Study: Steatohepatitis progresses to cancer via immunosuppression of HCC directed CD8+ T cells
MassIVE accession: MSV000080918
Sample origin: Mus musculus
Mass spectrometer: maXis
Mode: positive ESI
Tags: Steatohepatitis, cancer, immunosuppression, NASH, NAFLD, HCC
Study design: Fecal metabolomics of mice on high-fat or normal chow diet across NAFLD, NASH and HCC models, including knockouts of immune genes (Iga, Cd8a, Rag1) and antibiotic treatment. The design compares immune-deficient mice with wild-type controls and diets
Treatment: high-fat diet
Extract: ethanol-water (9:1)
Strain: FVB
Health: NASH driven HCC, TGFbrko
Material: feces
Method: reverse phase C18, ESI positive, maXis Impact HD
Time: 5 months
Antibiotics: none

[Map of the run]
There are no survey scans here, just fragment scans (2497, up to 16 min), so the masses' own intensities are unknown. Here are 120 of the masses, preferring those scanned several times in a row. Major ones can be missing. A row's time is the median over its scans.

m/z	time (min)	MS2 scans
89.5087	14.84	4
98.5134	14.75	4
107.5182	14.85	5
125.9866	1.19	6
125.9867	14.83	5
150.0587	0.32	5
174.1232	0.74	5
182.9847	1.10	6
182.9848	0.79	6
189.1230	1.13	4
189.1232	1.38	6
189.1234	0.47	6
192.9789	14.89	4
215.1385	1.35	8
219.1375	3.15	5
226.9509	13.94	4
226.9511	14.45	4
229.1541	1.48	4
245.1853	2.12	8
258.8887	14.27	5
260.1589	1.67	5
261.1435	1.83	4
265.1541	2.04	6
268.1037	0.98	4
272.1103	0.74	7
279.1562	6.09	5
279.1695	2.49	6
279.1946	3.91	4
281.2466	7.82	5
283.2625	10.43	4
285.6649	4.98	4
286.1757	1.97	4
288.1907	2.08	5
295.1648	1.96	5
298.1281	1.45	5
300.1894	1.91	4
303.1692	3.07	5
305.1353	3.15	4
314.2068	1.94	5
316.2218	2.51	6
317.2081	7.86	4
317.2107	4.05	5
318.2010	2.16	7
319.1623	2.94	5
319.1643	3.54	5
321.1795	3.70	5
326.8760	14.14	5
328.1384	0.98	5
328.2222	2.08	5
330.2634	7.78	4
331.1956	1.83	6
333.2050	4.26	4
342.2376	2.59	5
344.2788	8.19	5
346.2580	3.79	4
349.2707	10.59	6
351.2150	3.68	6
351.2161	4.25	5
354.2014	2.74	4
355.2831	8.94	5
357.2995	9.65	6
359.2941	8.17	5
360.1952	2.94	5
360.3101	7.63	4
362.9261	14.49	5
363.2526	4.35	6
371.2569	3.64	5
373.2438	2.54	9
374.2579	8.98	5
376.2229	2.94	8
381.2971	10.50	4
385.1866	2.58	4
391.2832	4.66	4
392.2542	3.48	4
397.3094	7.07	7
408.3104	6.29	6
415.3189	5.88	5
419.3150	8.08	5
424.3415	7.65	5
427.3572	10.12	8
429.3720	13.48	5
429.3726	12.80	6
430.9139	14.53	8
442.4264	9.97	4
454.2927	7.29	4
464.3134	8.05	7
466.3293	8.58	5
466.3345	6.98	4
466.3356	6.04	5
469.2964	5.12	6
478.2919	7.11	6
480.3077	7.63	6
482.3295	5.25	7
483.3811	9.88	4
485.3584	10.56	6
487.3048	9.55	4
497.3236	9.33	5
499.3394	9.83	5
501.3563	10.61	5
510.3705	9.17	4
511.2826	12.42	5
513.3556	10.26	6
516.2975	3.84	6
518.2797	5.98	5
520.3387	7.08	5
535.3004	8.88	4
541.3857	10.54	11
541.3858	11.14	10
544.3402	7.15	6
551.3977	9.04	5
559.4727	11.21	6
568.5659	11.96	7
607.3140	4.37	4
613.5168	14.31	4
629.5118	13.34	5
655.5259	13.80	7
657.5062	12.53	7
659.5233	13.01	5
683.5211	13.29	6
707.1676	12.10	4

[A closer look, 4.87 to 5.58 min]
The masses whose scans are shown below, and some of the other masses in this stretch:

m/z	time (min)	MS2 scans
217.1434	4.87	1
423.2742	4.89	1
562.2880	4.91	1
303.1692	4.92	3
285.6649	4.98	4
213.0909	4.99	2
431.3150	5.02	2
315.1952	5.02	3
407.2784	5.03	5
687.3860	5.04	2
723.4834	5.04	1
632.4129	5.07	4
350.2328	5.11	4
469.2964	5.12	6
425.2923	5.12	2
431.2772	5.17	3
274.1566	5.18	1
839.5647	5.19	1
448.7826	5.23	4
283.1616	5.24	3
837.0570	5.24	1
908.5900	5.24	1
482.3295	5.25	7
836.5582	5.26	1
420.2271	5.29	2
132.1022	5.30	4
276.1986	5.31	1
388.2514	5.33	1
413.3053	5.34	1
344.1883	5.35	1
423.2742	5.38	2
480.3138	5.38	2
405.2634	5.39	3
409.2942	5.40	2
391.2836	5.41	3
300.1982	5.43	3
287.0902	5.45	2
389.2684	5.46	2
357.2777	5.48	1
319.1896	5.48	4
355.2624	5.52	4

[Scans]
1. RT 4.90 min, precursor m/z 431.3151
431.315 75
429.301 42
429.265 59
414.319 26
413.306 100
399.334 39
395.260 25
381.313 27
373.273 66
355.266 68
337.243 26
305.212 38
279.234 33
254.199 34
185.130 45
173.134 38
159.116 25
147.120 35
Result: The ion is C27H43O4+.

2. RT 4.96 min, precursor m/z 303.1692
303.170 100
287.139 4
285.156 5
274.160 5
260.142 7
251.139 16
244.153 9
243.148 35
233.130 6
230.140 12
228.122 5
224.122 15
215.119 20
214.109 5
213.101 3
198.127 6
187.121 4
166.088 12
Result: Ion C17H23N2O3+, likely [M+H]+ of C17H22N2O3; structure open. (p = 0.76).
Peak formulas, by exact mass:
  198.127 = C14H16N+ (C3H7NO3 lost)
  214.109 = C13H14N2O+•
  215.119 = C13H15N2O+ (C4H8O2 lost)
  230.140 = C14H18N2O+•
  233.130 = C13H17N2O2+ (C4H6O lost)
  243.148 = C15H19N2O+ (C2H4O2 lost)
  251.139 = C13H19N2O3+ (C4H4 lost)
  260.142 = C16H20O3+•
  287.139 = C16H19N2O3+ (CH4 lost)
  303.170 = C17H23N2O3+ precursor

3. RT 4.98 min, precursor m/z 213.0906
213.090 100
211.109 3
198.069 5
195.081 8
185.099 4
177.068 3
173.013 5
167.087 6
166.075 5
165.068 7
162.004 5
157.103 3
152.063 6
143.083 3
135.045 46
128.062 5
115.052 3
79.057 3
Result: The ion is C14H13O2+. This scan alone may not settle the call.

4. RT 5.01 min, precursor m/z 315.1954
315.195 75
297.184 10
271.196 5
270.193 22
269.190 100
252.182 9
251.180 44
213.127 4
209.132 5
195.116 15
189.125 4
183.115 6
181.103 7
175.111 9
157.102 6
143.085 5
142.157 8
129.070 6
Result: The ion is C20H27O3+. (p = 1.00). Class: Prenol lipids.
Peak formulas, by exact mass:
  129.070 = C10H9+ (C10H18O3 lost)
  143.085 = C11H11+ (C9H16O3 lost)
  157.102 = C12H13+ (C8H14O3 lost)
  175.111 = C12H15O+ (C8H12O2 lost)
  195.116 = C15H15+ (C5H12O3 lost)
  209.132 = C16H17+ (C4H10O3 lost)
  213.127 = C15H17O+ (C5H10O2 lost)
  251.180 = C19H23+ (CH2O2 + H2O lost)
  269.190 = C19H25O+ (CH2O2 lost)
  297.184 = C20H25O2+ (H2O lost)
  315.195 = C20H27O3+ precursor

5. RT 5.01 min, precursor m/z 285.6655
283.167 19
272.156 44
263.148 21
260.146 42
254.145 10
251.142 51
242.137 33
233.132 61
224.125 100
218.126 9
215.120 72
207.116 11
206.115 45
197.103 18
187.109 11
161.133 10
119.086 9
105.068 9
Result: Not annotated.

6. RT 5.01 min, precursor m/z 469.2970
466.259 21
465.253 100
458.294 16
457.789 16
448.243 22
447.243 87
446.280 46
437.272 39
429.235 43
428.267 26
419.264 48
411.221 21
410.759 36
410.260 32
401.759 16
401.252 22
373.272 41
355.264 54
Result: Mass differences fit CH4O to 437.272.

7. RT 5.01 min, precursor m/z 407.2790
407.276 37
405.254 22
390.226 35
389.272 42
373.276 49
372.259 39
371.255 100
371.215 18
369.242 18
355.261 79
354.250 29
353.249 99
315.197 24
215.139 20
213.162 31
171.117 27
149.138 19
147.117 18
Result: Ion C24H39O5+, likely [M+H]+ of C24H38O5; structure open.

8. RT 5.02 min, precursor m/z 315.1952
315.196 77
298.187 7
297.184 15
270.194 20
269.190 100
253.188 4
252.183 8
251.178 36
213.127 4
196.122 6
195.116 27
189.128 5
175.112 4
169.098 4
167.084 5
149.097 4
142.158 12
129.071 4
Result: Ion C20H27O3+, likely [M+H]+ of C20H26O3; structure open. (p = 0.82). Class: Prenol lipids.
Peak formulas, by exact mass:
  129.071 = C10H9+ (C10H18O3 lost)
  175.112 = C12H15O+ (C8H12O2 lost)
  189.128 = C13H17O+ (C7H10O2 lost)
  195.116 = C15H15+ (C5H12O3 lost)
  213.127 = C15H17O+ (C5H10O2 lost)
  251.178 = C19H23+ (CH2O2 + H2O lost)
  269.190 = C19H25O+ (CH2O2 lost)
  297.184 = C20H25O2+ (H2O lost)
  315.196 = C20H27O3+ precursor

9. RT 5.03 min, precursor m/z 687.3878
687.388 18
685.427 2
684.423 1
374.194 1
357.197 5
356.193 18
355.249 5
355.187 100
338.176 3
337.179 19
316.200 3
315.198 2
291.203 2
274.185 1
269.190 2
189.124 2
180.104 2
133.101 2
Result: The ion is C40H56NaO8+. (p = 0.96).
Peak formulas, by exact mass:
  355.187 = C20H28NaO4+
  355.249 = C20H35O5+
  687.388 = C40H56NaO8+ precursor

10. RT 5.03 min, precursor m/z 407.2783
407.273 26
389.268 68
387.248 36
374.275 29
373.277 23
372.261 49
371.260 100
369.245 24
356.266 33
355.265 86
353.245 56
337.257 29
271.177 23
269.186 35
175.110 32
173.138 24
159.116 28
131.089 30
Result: Ion C24H39O5+, likely [M+H]+ of C24H38O5; structure open.

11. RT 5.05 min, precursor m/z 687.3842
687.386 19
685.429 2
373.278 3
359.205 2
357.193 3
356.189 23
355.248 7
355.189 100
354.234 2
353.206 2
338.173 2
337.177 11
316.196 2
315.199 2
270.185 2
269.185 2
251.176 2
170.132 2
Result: The ion is C40H56NaO8+. (p = 0.96).
Peak formulas, by exact mass:
  337.177 = C20H26NaO3+
  687.386 = C40H56NaO8+ precursor

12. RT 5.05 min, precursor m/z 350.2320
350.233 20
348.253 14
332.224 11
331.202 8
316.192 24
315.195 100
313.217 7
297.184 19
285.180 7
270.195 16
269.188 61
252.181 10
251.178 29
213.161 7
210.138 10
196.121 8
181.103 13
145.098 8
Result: The ion is C20H32NO4+. (p = 0.99).
Peak formulas, by exact mass:
  251.178 = C19H23+
  297.184 = C20H25O2+ (2 H2O + NH3 lost)
  315.195 = C20H27O3+ (H2O + NH3 lost)
  316.192 = C19H26NO3+
  332.224 = C20H30NO3+ (H2O lost)
  350.233 = C20H32NO4+ precursor

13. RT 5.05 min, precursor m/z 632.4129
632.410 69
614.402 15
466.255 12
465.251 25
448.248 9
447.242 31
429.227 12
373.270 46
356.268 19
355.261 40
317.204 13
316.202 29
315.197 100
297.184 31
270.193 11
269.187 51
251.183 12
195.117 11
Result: Mass differences fit H2O to 614.402.

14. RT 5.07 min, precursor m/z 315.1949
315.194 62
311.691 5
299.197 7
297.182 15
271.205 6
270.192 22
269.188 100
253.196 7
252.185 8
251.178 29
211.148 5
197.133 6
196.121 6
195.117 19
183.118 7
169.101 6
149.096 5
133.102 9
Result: The ion is C20H27O3+. This scan alone may not settle the call.

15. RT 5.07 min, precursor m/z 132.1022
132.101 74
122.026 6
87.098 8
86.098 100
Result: The ion is C6H14NO2+.

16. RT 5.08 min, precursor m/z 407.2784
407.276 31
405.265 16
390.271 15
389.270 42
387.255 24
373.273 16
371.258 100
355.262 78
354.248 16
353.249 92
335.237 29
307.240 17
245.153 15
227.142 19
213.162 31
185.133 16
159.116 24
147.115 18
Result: The ion is C24H39O5+.

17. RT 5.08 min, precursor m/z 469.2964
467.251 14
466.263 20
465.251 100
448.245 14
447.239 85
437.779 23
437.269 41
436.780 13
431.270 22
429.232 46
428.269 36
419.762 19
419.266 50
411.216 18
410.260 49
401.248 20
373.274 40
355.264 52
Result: Mass differences fit CH4O to 437.269.

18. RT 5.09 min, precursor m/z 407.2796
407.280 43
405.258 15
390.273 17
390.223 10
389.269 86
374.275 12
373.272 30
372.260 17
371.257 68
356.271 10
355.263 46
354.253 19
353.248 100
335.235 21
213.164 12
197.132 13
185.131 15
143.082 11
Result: Tentatively 3-Dehydrocholic acid, CC(CCC(=O)O)C1CCC2C3C(O)CC4CC(=O)CCC4(C)C3CC(O)C12C or a related isomer (C24H38O5, [M+H]+). (p = 0.51). Class: Steroids and steroid derivatives.
Peak formulas, by exact mass:
  197.132 = C15H17+
  213.164 = C16H21+ (C8H18O5 lost)
  353.248 = C24H33O2+ (3 H2O lost)
  371.257 = C24H35O3+ (2 H2O lost)
  389.269 = C24H37O4+ (H2O lost)
  407.280 = C24H39O5+ precursor
Possible structures for C24H38O5 [M+H]+ (probability):
  3-Dehydrocholic acid, CC(CCC(=O)O)C1CCC2C3C(O)CC4CC(=O)CCC4(C)C3CC(O)C12C (24%)
  not listed (76%)

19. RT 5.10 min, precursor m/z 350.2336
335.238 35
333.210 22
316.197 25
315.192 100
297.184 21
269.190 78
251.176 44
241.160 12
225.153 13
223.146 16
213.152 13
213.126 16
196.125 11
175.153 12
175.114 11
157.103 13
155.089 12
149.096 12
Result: Ion formula probably C20H32NO4+.

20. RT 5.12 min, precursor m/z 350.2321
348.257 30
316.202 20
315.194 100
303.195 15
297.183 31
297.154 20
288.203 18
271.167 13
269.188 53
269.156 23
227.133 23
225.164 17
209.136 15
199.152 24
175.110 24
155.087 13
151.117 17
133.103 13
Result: The ion is C20H32NO4+.

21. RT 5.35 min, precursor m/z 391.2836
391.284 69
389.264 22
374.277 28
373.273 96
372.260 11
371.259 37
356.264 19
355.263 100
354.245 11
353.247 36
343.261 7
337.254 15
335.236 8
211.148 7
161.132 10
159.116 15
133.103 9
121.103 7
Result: The ion is C24H39O4+. (p = 1.00). Class: Steroids and steroid derivatives.
Peak formulas, by exact mass:
  159.116 = C12H15+
  161.132 = C12H17+
  211.148 = C16H19+
  337.254 = C24H33O+ (3 H2O lost)
  355.263 = C24H35O2+ (2 H2O lost)
  373.273 = C24H37O3+ (H2O lost)
  391.284 = C24H39O4+ precursor

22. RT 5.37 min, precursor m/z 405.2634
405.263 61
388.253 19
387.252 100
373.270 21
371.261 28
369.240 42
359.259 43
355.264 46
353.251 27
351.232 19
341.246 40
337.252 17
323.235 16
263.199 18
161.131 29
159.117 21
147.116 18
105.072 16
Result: The ion is C24H37O5+. (p = 0.99).
Peak formulas, by exact mass:
  147.116 = C11H15+
  159.117 = C12H15+
  263.199 = C17H27O2+ (C7H10O3 lost)
  323.235 = C23H31O+
  341.246 = C23H33O2+ (CH2O2 + H2O lost)
  351.232 = C24H31O2+ (3 H2O lost)
  359.259 = C23H35O3+ (CH2O2 lost)
  387.252 = C24H35O4+ (H2O lost)
  405.263 = C24H37O5+ precursor
Possible structures for C24H36O5 [M+H]+ (probability):
  2beta,3beta-Dihydroxy-6-oxo-5alpha-chol-7-en-24-oic acid, CC(CCC(=O)O)C1CCC2C3=CC(=O)C4CC(O)C(O)CC4(C)C3CCC21C (14%)
  6,7-diketolithocholic acid, CC(CCC(=O)O)C1CCC2C3C(=O)C(=O)C4CC(O)CCC4(C)C3CCC12C (3%)
  not listed (83%)

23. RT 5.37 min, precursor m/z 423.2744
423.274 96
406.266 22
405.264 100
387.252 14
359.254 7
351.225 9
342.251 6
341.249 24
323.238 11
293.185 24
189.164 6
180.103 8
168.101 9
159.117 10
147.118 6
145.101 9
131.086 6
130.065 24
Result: The ion is C24H39O6+. (p = 0.92).
Peak formulas, by exact mass:
  131.086 = C10H11+
  145.101 = C11H13+
  147.118 = C11H15+
  159.117 = C12H15+
  189.164 = C14H21+
  323.238 = C23H31O+
  341.249 = C23H33O2+
  387.252 = C24H35O4+ (2 H2O lost)
  405.264 = C24H37O5+ (H2O lost)

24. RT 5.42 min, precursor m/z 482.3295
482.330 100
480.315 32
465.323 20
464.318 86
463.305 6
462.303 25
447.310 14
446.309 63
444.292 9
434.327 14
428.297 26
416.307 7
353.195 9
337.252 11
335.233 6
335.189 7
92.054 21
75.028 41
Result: Ion C27H48NO4S+, likely [M+H]+ of C27H47NO4S; structure open. (p = 0.95). Class: Steroids and steroid derivatives.
Peak formulas, by exact mass:
  92.054 = C3H10NS+
  337.252 = C24H33O+
  428.297 = C27H42NOS+ (3 H2O lost)
  434.327 = C26H44NO4+ (CH4S lost)
  446.309 = C27H44NO2S+ (2 H2O lost)
  464.318 = C27H46NO3S+ (H2O lost)
  482.330 = C27H48NO4S+ precursor
Possible structures for C27H47NO4S [M+H]+ (probability):
  CSCCNC(=O)CCC(C)C1CCC2C3C(O)C(O)C4CC(O)CCC4(C)C3CCC12C (26%)
  CSCCNC(=O)CCC(C)C1CCC2C3C(O)CC4CC(O)CCC4(C)C3CC(O)C12C (11%)
  CSCCNC1CCC2(C)C(C1)CC(O)C1C2CC(O)C2(C)C(C(C)CCC(=O)O)CCC12 (7%)
  not listed (56%)

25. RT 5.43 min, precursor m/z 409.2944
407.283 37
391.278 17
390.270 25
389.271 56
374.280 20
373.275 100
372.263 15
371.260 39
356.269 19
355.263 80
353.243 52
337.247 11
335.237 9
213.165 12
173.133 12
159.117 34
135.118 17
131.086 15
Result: Likely Muricholic acid, CC(CCC(=O)O)C1CCC2C3C(O)C(O)C4CC(O)CCC4(C)C3CCC12C or a close isomer (C24H40O5, [M+H]+).

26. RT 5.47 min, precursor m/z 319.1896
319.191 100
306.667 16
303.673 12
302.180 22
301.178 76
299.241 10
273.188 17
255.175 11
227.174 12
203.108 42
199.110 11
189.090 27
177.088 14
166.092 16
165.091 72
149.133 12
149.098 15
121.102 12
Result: The ion is C19H27O4+. (p = 0.99).
Peak formulas, by exact mass:
  121.102 = C9H13+ (C10H14O4 lost)
  149.133 = C11H17+ (C8H10O4 lost)
  165.091 = C10H13O2+ (C9H14O2 lost)
  189.090 = C12H13O2+ (C7H14O2 lost)
  203.108 = C13H15O2+ (C6H12O2 lost)
  255.175 = C18H23O+ (CH2O2 + H2O lost)
  301.178 = C19H25O3+ (H2O lost)
  319.191 = C19H27O4+ precursor

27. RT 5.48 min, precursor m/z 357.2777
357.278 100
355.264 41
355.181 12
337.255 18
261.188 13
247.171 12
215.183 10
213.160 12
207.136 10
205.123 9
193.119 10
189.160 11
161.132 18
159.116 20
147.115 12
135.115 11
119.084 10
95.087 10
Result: Ion formula probably C24H37O2+.

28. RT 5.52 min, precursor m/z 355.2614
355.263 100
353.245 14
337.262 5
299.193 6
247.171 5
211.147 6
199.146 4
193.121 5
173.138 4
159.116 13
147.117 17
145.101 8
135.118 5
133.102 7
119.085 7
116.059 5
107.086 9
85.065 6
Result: Ion formula probably C24H35O2+. May be an in-source fragment.

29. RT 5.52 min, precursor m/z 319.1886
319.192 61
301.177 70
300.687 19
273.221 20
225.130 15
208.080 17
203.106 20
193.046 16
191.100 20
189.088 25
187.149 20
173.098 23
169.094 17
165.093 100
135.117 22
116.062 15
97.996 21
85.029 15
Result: The ion is C19H27O4+. This scan alone may not settle the call.

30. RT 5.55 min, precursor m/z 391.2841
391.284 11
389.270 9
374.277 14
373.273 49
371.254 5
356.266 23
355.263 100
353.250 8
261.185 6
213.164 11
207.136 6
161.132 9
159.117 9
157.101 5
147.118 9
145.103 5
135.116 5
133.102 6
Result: Comes out with scan 25, and the two masses fit one molecule, C24H40O5, as [M+H]+ there and [M+H-H2O]+ here. So this ion is probably C24H39O4+.
Peak formulas, by exact mass:
  133.102 = C10H13+
  135.116 = C10H15+
  157.101 = C12H13+
  159.117 = C12H15+
  161.132 = C12H17+
  213.164 = C16H21+ (C8H18O4 lost)
  261.185 = C17H25O2+ (C7H14O2 lost)
  355.263 = C24H35O2+ (2 H2O lost)
  373.273 = C24H37O3+ (H2O lost)
  391.284 = C24H39O4+ precursor

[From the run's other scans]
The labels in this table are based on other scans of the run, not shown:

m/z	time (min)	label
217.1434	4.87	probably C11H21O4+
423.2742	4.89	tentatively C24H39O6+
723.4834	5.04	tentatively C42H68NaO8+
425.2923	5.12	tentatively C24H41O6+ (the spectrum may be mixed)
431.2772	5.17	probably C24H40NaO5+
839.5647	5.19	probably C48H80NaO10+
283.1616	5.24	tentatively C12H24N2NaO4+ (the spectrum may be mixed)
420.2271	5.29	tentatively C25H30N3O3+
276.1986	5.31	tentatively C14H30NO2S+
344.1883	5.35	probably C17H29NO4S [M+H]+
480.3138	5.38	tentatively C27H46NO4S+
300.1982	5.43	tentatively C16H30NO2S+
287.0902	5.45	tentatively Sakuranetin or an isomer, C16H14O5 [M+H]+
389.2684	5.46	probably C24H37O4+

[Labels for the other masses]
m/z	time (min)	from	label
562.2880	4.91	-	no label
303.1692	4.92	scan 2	probably C17H22N2O3 [M+H]+
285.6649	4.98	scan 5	no label
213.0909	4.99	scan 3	probably C14H13O2+
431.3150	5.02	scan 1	probably C27H43O4+
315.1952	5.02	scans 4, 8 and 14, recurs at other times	probably C20H26O3 [M+H]+ (perhaps background, or a peak's tail)
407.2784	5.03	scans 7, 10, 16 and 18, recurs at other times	tentatively 3-Dehydrocholic acid or an isomer, C24H38O5 [M+H]+ (perhaps background, or a peak's tail)
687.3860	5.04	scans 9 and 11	C40H56NaO8+
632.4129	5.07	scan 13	no label
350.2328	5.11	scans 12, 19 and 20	C20H32NO4+
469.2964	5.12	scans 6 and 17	no label
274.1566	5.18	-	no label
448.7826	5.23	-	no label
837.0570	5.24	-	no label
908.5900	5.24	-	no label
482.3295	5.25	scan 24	probably C27H47NO4S [M+H]+
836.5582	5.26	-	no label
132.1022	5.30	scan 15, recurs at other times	probably C6H14NO2+ (perhaps background, or a peak's tail)
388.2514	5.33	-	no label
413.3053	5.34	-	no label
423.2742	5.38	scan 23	C24H39O6+
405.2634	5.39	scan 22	C24H37O5+
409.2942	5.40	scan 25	likely Muricholic acid or an isomer, C24H40O5 [M+H]+
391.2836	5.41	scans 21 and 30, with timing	probably [M+H-H2O]+ of the molecule that gives 409.2942 (likely Muricholic acid or an isomer)
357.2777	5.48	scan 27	tentatively C24H37O2+
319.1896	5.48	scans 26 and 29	C19H27O4+
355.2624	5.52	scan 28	tentatively C24H35O2+

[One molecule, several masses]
- At 5.40 min, 2 masses probably come from one molecule, likely Muricholic acid or an isomer (C24H40O5): 409.2942 [M+H]+ and 391.2836 [M+H-H2O]+.